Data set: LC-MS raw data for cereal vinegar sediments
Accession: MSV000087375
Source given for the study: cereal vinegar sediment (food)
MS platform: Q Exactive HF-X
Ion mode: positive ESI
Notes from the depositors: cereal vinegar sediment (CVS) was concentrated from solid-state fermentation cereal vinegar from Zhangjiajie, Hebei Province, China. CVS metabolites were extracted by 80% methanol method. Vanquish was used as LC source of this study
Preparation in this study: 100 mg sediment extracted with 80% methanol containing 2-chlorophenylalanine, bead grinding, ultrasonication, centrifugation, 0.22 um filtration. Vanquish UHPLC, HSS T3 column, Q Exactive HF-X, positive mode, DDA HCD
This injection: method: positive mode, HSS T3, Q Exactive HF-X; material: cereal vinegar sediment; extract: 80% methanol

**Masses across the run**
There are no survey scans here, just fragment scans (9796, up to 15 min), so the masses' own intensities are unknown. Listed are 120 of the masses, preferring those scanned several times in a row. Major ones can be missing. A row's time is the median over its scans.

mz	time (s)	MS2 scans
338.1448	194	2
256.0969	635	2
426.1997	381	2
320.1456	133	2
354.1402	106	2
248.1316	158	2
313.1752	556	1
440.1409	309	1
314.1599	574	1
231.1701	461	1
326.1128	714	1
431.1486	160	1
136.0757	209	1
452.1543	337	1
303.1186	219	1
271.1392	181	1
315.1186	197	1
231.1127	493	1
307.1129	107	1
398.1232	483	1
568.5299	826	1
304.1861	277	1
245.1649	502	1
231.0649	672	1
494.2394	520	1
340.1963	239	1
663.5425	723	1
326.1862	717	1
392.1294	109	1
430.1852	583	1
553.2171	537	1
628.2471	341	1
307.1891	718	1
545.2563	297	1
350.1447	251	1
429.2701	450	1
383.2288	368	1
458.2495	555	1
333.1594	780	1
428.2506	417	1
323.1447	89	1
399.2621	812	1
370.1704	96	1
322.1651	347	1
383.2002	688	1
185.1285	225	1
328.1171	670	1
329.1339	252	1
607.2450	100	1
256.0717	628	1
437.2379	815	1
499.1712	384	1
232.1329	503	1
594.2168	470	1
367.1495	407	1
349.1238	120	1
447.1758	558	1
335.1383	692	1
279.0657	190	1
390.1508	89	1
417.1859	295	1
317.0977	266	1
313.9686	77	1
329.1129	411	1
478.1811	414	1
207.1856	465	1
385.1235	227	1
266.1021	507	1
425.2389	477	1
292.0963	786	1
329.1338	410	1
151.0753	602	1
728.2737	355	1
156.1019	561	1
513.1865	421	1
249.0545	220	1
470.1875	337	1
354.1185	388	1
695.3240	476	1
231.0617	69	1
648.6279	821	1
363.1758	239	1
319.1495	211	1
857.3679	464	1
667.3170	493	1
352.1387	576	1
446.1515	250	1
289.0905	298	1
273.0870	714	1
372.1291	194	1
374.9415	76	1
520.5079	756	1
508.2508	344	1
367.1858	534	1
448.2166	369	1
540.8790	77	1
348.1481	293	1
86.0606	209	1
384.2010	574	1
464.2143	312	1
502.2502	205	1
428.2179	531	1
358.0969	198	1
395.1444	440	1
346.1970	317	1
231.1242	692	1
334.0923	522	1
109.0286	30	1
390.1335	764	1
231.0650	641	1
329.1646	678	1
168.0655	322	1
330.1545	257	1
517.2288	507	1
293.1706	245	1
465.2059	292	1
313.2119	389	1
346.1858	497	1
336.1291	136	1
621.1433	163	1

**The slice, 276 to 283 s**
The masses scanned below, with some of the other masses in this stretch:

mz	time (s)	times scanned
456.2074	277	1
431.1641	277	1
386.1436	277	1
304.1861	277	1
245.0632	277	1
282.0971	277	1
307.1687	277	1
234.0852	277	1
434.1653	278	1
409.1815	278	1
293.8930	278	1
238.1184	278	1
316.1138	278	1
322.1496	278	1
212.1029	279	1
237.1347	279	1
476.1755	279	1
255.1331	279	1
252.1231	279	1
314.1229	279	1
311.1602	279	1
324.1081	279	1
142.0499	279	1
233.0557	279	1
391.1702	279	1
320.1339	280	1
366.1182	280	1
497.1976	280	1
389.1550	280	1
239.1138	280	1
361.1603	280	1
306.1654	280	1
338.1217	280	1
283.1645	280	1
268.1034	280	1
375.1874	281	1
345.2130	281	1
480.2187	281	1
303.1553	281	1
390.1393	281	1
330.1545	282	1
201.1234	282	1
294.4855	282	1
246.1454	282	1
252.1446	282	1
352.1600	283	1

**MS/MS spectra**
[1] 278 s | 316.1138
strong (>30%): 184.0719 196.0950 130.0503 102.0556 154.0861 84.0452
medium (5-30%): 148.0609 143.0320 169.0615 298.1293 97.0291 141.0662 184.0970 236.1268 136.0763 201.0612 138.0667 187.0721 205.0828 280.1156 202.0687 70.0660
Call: Ranked ion formulas (unconfirmed): C12H18N3O7+ 0.66. The first would be C12H17N3O7 as [M+H]+. If C12H18N3O7+: fragment formulas: 205.0828 C7H13N2O5+, 202.0687 C3H12N3O7+, 187.0721 C7H11N2O4+, 184.0970 C9H14NO3+, 184.0719 C7H10N3O3+, 169.0615 C7H9N2O3+, 154.0861 C8H12NO2+, 148.0609 C5H10NO4+, 141.0662 C6H9N2O2+, 138.0667 C6H8N3O+, 136.0763 C8H10NO+, 130.0503 C5H8NO3+, 102.0556 C4H8NO2+, 97.0291 C5H5O2+, 84.0452 C4H6NO+, 70.0660 C4H8N+. Losses from the precursor: C5H7NO3 to 187.0721, C5H8O4 to 184.0719.

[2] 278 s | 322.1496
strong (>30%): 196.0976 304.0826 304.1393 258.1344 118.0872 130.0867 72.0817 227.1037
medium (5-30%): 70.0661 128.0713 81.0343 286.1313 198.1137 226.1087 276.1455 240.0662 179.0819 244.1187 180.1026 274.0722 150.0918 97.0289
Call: Losses from the precursor: CH2O2 to 276.1455, CH2O2 + H2O to 258.1344. Fragments with one fitting formula: 130.0867 C6H12NO2+, 128.0713 C6H10NO2+, 118.0872 C5H12NO2+, 97.0289 C5H5O2+, 81.0343 C5H5O+, 72.0817 C4H10N+.

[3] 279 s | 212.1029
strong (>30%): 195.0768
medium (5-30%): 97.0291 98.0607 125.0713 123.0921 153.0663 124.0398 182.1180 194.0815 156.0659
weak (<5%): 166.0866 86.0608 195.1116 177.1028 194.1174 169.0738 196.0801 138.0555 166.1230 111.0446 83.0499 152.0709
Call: Ion formula C9H14N3O3+; adduct and structure open.
Peaks:
  195.0768: C9H11N2O3+ (loss of NH3)
  156.0659: C7H10NO3+ (loss of C2H4N2)
  153.0663: C7H9N2O2+ (loss of C2H5NO)
  125.0713: C6H9N2O+ (loss of C3H5NO2)
  124.0398: C6H6NO2+ (loss of C3H8N2O)
  123.0921: C7H11N2+ (loss of C2H3NO3)
  98.0607: C5H8NO+
  97.0291: C5H5O2+
  86.0608: C4H8NO+

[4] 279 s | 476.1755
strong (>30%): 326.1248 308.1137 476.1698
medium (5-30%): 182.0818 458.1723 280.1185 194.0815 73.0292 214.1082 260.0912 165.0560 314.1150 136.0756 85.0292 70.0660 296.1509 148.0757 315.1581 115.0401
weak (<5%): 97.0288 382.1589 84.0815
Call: Ion C20H30NO12+, likely [M+H]+ of C20H29NO12; structure open. Likely class: Carboxylic acids and derivatives.
Peaks:
  326.1248: C15H20NO7+
  308.1137: C15H18NO6+
  296.1509: C15H22NO5+
  280.1185: C14H18NO5+
  214.1082: C10H16NO4+
  194.0815: C10H12NO3+
  182.0818: C9H12NO3+
  165.0560: C9H9O3+
  148.0757: C9H10NO+
  136.0756: C8H10NO+
  115.0401: C5H7O3+
  97.0288: C5H5O2+
  85.0292: C4H5O2+
  84.0815: C5H10N+
  73.0292: C3H5O2+
  70.0660: C4H8N+

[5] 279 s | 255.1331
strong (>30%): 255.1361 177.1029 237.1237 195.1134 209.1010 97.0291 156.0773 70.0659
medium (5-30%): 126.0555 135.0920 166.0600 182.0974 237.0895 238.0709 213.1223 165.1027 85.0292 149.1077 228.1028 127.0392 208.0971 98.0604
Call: Tentative composition C12H19N2O4+. Another ion of the same compound would help confirm this.
Peaks:
  255.1361: C12H19N2O4+ (precursor)
  237.1237: C12H17N2O3+ (loss of H2O)
  208.0971: C11H14NO3+ (loss of CH5NO)
  195.1134: C10H15N2O2+ (loss of C2H4O2)
  177.1029: C10H13N2O+ (loss of C2H6O3)
  165.1027: C9H13N2O+ (loss of C3H6O3)
  149.1077: C9H13N2+
  135.0920: C8H11N2+
  127.0392: C6H7O3+
  126.0555: C6H8NO2+
  98.0604: C5H8NO+
  97.0291: C5H5O2+
  85.0292: C4H5O2+
  70.0659: C4H8N+

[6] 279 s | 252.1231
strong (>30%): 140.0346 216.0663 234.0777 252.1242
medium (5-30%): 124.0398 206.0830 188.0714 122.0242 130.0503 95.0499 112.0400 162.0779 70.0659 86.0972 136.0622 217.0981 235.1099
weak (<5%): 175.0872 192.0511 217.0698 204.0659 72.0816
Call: Ion formula C13H18NO4+; adduct and structure open.
Peaks:
  252.1242: C13H18NO4+ (precursor)
  206.0830: C11H12NO3+ (loss of C2H6O)
  188.0714: C11H10NO2+
  140.0346: C6H6NO3+
  130.0503: C5H8NO3+
  124.0398: C6H6NO2+
  122.0242: C6H4NO2+
  112.0400: C5H6NO2+
  95.0499: C6H7O+
  86.0972: C5H12N+
  70.0659: C4H8N+

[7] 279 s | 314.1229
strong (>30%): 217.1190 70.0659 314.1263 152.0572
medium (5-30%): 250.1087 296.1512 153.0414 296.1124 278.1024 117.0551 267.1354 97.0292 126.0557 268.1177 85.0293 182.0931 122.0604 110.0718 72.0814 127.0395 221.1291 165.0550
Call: Tentative composition C14H20NO7+. Another ion of the same compound would help confirm this.

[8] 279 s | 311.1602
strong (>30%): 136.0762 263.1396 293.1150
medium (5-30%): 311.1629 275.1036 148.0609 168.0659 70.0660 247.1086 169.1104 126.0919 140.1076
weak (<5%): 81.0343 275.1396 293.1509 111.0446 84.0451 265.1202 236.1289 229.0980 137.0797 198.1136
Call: Tentative composition C15H23N2O5+. Another ion of the same compound would help confirm this.
Peaks:
  311.1629: C15H23N2O5+ (precursor)
  293.1509: C15H21N2O4+ (loss of H2O)
  275.1396: C15H19N2O3+ (loss of 2 H2O)
  263.1396: C14H19N2O3+ (loss of CH4O2)
  247.1086: C13H15N2O3+
  168.0659: C8H10NO3+
  148.0609: C5H10NO4+
  140.1076: C8H14NO+
  136.0762: C8H10NO+
  126.0919: C7H12NO+
  111.0446: C6H7O2+
  81.0343: C5H5O+
  70.0660: C4H8N+

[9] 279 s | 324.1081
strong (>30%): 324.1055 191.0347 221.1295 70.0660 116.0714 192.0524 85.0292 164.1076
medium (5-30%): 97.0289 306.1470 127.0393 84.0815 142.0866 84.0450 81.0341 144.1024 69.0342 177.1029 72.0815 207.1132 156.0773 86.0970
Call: Fragments with one fitting formula: 164.1076 C10H14NO+, 156.0773 C6H10N3O2+, 144.1024 C7H14NO2+, 142.0866 C7H12NO2+, 127.0393 C6H7O3+, 116.0714 C5H10NO2+, 97.0289 C5H5O2+, 86.0970 C5H12N+, 85.0292 C4H5O2+, 84.0815 C5H10N+, 84.0450 C4H6NO+, 81.0341 C5H5O+, 72.0815 C4H10N+, 70.0660 C4H8N+, 69.0342 C4H5O+. Possible markers: 86.0970 (leucine or isoleucine immonium), 84.0815 (lysine or pipecolate immonium), 84.0450 (glutamate or glutamine fragment).

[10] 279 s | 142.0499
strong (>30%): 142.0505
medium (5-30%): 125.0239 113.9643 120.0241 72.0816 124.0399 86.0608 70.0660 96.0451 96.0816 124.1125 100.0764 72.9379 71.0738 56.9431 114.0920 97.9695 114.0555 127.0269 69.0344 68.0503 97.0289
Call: Tentative composition C6H8NO3+. May be an in-source fragment.

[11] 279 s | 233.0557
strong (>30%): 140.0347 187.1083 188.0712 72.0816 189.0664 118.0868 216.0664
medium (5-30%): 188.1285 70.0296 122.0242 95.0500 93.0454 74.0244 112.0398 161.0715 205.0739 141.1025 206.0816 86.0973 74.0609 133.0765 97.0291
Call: Losses from the precursor: CO2 to 189.0664. Fragments with one fitting formula: 140.0347 C6H6NO3+, 133.0765 C8H9N2+, 112.0398 C5H6NO2+, 97.0291 C5H5O2+, 95.0500 C6H7O+, 93.0454 C5H5N2+, 74.0609 C3H8NO+, 74.0244 C2H4NO2+, 70.0296 C3H4NO+.

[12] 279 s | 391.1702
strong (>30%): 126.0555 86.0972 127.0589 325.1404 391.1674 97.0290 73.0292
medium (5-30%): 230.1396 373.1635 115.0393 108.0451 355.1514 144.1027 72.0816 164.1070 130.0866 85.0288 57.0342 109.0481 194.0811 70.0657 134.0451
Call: Tentative composition C16H27N2O9+. This scan alone may not settle the call.
Peaks:
  373.1635: C16H25N2O8+ (loss of H2O)
  355.1514: C16H23N2O7+ (loss of 2 H2O)
  325.1404: C15H21N2O6+
  230.1396: C11H20NO4+
  194.0811: C10H12NO3+
  164.1070: C10H14NO+
  144.1027: C7H14NO2+
  134.0451: C4H8NO4+
  130.0866: C6H12NO2+
  126.0555: C6H8NO2+
  115.0393: C5H7O3+
  108.0451: C6H6NO+
  97.0290: C5H5O2+
  86.0972: C5H12N+
  85.0288: C4H5O2+
  73.0292: C3H5O2+
  72.0816: C4H10N+
  70.0657: C4H8N+
  57.0342: C3H5O+

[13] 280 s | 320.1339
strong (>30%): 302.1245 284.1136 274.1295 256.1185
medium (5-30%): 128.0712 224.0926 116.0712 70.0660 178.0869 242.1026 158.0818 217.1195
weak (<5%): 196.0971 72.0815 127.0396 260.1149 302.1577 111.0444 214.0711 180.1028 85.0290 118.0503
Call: Ion formula C13H22NO8+; adduct and structure open. Likely class: Carboxylic acids and derivatives.
Peaks:
  302.1245: C13H20NO7+ (loss of H2O)
  284.1136: C13H18NO6+ (loss of 2 H2O)
  274.1295: C12H20NO6+ (loss of CH2O2)
  260.1149: C11H18NO6+ (loss of C2H4O2)
  256.1185: C12H18NO5+ (loss of CH2O2 + H2O)
  242.1026: C11H16NO5+ (loss of C2H6O3)
  224.0926: C11H14NO4+
  196.0971: C10H14NO3+
  178.0869: C10H12NO2+
  158.0818: C7H12NO3+
  128.0712: C6H10NO2+
  127.0396: C6H7O3+
  116.0712: C5H10NO2+
  72.0815: C4H10N+
  70.0660: C4H8N+

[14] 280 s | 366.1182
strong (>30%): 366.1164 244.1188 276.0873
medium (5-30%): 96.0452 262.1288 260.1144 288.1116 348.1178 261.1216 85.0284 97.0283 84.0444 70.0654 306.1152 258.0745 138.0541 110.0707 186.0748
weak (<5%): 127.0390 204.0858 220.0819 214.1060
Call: Fragments with one fitting formula: 96.0452 C5H6NO+, 85.0284 C4H5O2+, 84.0444 C4H6NO+, 70.0654 C4H8N+.

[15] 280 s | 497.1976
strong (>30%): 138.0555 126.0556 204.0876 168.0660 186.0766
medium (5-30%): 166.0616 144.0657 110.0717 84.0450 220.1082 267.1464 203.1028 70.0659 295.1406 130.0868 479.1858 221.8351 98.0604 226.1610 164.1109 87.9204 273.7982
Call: Likely (NAG)(NAM)-None, CC(=O)NC1C(OC2C(CO)OC(O)C(NC(C)=O)C2OC(C)C(=O)O)OC(CO)C(O)C1O or a close isomer (C19H32N2O13, [M+H]+). Likely class: Organooxygen compounds.
Candidates for C19H32N2O13 [M+H]+, with the chance of each:
  (NAG)(NAM)-None, CC(=O)NC1C(OC2C(CO)OC(O)C(NC(C)=O)C2OC(C)C(=O)O)OC(CO)C(O)C1O 0.12
  beta-MurNAc-(1->4)-GlcpNAc, CC(=O)NC1C(O)OC(CO)C(OC2OC(CO)C(O)C(OC(C)C(=O)O)C2NC(C)=O)C1O 0.12
  none of these 0.76
Peaks:
  295.1406: C12H23O8+
  226.1610: C16H20N+
  204.0876: C8H14NO5+
  203.1028: C8H15N2O4+
  186.0766: C8H12NO4+
  168.0660: C8H10NO3+
  144.0657: C6H10NO3+
  138.0555: C7H8NO2+
  130.0868: C6H12NO2+
  126.0556: C6H8NO2+
  98.0604: C5H8NO+
  84.0450: C4H6NO+
  70.0659: C4H8N+

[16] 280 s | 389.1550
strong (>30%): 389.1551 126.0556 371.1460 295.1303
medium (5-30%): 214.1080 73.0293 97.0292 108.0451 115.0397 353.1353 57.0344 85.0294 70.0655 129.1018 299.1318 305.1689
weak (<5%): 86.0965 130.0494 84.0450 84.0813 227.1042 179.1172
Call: Tentative composition C16H25N2O9+.
Peaks:
  389.1551: C16H25N2O9+ (precursor)
  371.1460: C16H23N2O8+ (loss of H2O)
  353.1353: C16H21N2O7+ (loss of 2 H2O)
  295.1303: C14H19N2O5+ (loss of C2H6O4)
  227.1042: C10H15N2O4+
  214.1080: C10H16NO4+
  126.0556: C6H8NO2+
  115.0397: C5H7O3+
  108.0451: C6H6NO+
  97.0292: C5H5O2+
  86.0965: C5H12N+
  85.0294: C4H5O2+
  84.0813: C5H10N+
  84.0450: C4H6NO+
  73.0293: C3H5O2+
  70.0655: C4H8N+
  57.0344: C3H5O+

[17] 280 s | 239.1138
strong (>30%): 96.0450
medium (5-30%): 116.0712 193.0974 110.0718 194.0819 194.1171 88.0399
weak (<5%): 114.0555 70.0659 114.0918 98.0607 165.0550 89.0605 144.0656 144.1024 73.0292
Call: Ranked ion formulas (unconfirmed): C10H15N4O3+ 0.76. The first would be C10H14N4O3 as [M+H]+. If C10H15N4O3+: fragments: 116.0712 C5H10NO2+, 114.0555 C5H8NO2+, 110.0718 C5H8N3+, 96.0450 C5H6NO+, 88.0399 C3H6NO2+, 70.0659 C4H8N+. Losses from the precursor: C5H7NO3 to 110.0718.

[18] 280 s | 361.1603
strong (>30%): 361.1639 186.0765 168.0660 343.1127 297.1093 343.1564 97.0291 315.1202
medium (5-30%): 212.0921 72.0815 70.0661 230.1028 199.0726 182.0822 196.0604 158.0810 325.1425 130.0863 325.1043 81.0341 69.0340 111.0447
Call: Ion formula C15H25N2O8+; adduct and structure open. Another ion of the same compound would help confirm this.
Peaks:
  361.1639: C15H25N2O8+ (precursor)
  315.1202: C13H19N2O7+ (loss of C2H6O)
  297.1093: C13H17N2O6+
  230.1028: C10H16NO5+
  212.0921: C10H14NO4+
  199.0726: C8H11N2O4+
  196.0604: C9H10NO4+
  186.0765: C8H12NO4+
  182.0822: C9H12NO3+
  168.0660: C8H10NO3+
  158.0810: C7H12NO3+
  130.0863: C6H12NO2+
  111.0447: C6H7O2+
  97.0291: C5H5O2+
  81.0341: C5H5O+
  72.0815: C4H10N+
  70.0661: C4H8N+
  69.0340: C4H5O+

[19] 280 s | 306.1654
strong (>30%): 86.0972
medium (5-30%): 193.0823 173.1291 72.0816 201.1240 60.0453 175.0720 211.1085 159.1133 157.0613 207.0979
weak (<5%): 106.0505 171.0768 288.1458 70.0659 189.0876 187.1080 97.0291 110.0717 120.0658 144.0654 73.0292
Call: Ion C12H24N3O6+, likely [M+H]+ of C12H23N3O6; structure open. Likely class: Polypeptides.
Candidates for C12H23N3O6 [M+H]+, with the chance of each:
  Leu-Ser-Ser, CC(C)CC(N)C(=O)NC(CO)C(=O)NC(CO)C(=O)O 0.39
  Ile-Ser-Ser, CCC(C)C(N)C(=O)NC(CO)C(=O)NC(CO)C(=O)O 0.08
  none of these 0.53
Peaks:
  211.1085: C10H15N2O3+
  207.0979: C7H15N2O5+ (loss of C5H9NO)
  201.1240: C9H17N2O3+
  193.0823: C6H13N2O5+
  175.0720: C6H11N2O4+
  173.1291: C8H17N2O2+
  171.0768: C7H11N2O3+
  159.1133: C7H15N2O2+
  157.0613: C6H9N2O3+
  106.0505: C3H8NO3+
  86.0972: C5H12N+
  72.0816: C4H10N+
  70.0659: C4H8N+
  60.0453: C2H6NO+

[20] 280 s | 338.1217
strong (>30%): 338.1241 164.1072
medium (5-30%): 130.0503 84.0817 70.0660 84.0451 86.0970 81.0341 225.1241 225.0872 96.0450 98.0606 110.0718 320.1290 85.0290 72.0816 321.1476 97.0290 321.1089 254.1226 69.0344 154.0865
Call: Fragments with one fitting formula: 130.0503 C5H8NO3+, 110.0718 C5H8N3+, 98.0606 C5H8NO+, 97.0290 C5H5O2+, 96.0450 C5H6NO+, 86.0970 C5H12N+, 85.0290 C4H5O2+, 84.0817 C5H10N+, 84.0451 C4H6NO+, 81.0341 C5H5O+, 72.0816 C4H10N+, 70.0660 C4H8N+, 69.0344 C4H5O+. Possible markers: 110.0718 (histidine immonium), 86.0970 (leucine or isoleucine immonium), 84.0817 (lysine or pipecolate immonium).

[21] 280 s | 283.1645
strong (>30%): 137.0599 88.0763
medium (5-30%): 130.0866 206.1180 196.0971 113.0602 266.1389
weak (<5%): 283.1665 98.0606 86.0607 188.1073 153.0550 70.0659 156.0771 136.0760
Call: Formula C14H22N2O4 ([M+H]+), rings plus double bonds: 5. No structure assigned.
Peaks:
  283.1665: C14H23N2O4+ (precursor)
  266.1389: C14H20NO4+ (loss of NH3)
  206.1180: C12H16NO2+ (loss of C2H7NO2)
  196.0971: C10H14NO3+ (loss of C4H9NO)
  137.0599: C8H9O2+
  130.0866: C6H12NO2+
  113.0602: C6H9O2+
  98.0606: C5H8NO+
  88.0763: C4H10NO+

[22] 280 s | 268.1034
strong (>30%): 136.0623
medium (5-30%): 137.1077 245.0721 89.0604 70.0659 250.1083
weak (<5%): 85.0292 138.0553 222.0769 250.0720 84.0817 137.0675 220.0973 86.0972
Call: Ion C10H14N5O4+, likely [M+H]+ of C10H13N5O4; structure open.
Candidates for C10H13N5O4 [M+H]+, with the chance of each:
  Adenosine, Nc1ncnc2c1ncn2C1OC(CO)C(O)C1O 0.20
  2-(hydroxymethyl)-5-(2-imino-1H-purin-9-yl)oxolane-3,4-diol, N=c1nc2c(c[nH]1)ncn2C1OC(CO)C(O)C1O 0.04
  2-(6-aminopurin-9-yl)-5-methoxyoxolane-3,4-diol, COC1OC(n2cnc3c(N)ncnc32)C(O)C1O 0.03
  none of these 0.73
Peaks:
  138.0553: C7H8NO2+
  137.1077: C8H13N2+
  136.0623: C5H6N5+
  89.0604: C4H9O2+
  85.0292: C4H5O2+
  70.0659: C4H8N+

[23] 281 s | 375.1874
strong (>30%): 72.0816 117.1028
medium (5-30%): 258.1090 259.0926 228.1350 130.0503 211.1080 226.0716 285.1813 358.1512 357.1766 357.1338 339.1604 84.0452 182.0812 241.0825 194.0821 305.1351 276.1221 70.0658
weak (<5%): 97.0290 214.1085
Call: [M+H]+ of C15H26N4O7; a weak lead is Val-Gln-Glu, CC(C)C(N)C(=O)NC(CCC(N)=O)C(=O)NC(CCC(=O)O)C(=O)O or something close to it.
Peaks:
  305.1351: C12H21N2O7+ (loss of C3H6N2)
  285.1813: C14H25N2O4+ (loss of CH2N2O3)
  259.0926: C10H15N2O6+
  258.1090: C10H16N3O5+
  241.0825: C10H13N2O5+
  228.1350: C10H18N3O3+
  226.0716: C10H12NO5+
  214.1085: C10H16NO4+
  211.1080: C10H15N2O3+
  194.0821: C10H12NO3+
  182.0812: C9H12NO3+
  130.0503: C5H8NO3+
  117.1028: C5H13N2O+
  97.0290: C5H5O2+
  84.0452: C4H6NO+
  72.0816: C4H10N+
  70.0658: C4H8N+

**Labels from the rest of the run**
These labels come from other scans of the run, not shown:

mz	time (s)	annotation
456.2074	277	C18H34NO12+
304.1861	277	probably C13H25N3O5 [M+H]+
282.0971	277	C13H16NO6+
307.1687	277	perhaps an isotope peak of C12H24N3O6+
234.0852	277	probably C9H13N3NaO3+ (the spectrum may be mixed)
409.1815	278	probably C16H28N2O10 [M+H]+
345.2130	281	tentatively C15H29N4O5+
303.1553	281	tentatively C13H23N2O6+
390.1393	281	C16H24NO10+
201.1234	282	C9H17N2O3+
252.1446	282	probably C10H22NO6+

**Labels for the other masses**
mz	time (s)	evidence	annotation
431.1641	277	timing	probably [M+Na]+ of the molecule that gives 409.1815 (C16H28N2O10)
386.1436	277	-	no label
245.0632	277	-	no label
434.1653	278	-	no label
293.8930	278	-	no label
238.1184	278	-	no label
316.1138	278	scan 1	no label
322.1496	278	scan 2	no label
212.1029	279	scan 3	C9H14N3O3+
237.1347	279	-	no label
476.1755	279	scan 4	probably C20H29NO12 [M+H]+
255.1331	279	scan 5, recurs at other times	tentatively C12H19N2O4+ (perhaps background, or a peak's tail)
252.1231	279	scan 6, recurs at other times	C13H18NO4+ (perhaps background, or a peak's tail)
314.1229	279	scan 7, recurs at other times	tentatively C14H20NO7+ (perhaps background, or a peak's tail)
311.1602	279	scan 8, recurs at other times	tentatively C15H23N2O5+ (perhaps background, or a peak's tail)
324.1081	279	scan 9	no label
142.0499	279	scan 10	tentatively C6H8NO3+
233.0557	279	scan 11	no label
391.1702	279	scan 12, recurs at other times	tentatively C16H27N2O9+ (perhaps background, or a peak's tail)
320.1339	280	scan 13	C13H22NO8+
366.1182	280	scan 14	no label
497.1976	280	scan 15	likely (NAG)(NAM)-None or an isomer, C19H32N2O13 [M+H]+
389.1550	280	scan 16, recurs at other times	tentatively C16H25N2O9+ (perhaps background, or a peak's tail)
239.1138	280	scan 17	no label
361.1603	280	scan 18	probably C15H25N2O8+
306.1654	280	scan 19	probably C12H23N3O6 [M+H]+
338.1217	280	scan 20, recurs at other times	no label (perhaps background, or a peak's tail)
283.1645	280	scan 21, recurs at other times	probably C14H22N2O4 [M+H]+ (perhaps background, or a peak's tail)
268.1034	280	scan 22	probably C10H13N5O4 [M+H]+
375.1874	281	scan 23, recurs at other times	tentatively Val-Gln-Glu or an isomer, C15H26N4O7 [M+H]+ (perhaps background, or a peak's tail)
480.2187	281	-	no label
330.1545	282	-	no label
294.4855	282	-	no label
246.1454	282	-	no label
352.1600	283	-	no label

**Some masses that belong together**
- At 278 s, 2 masses probably come from one molecule, C16H28N2O10: 409.1815 [M+H]+ and 431.1641 [M+Na]+.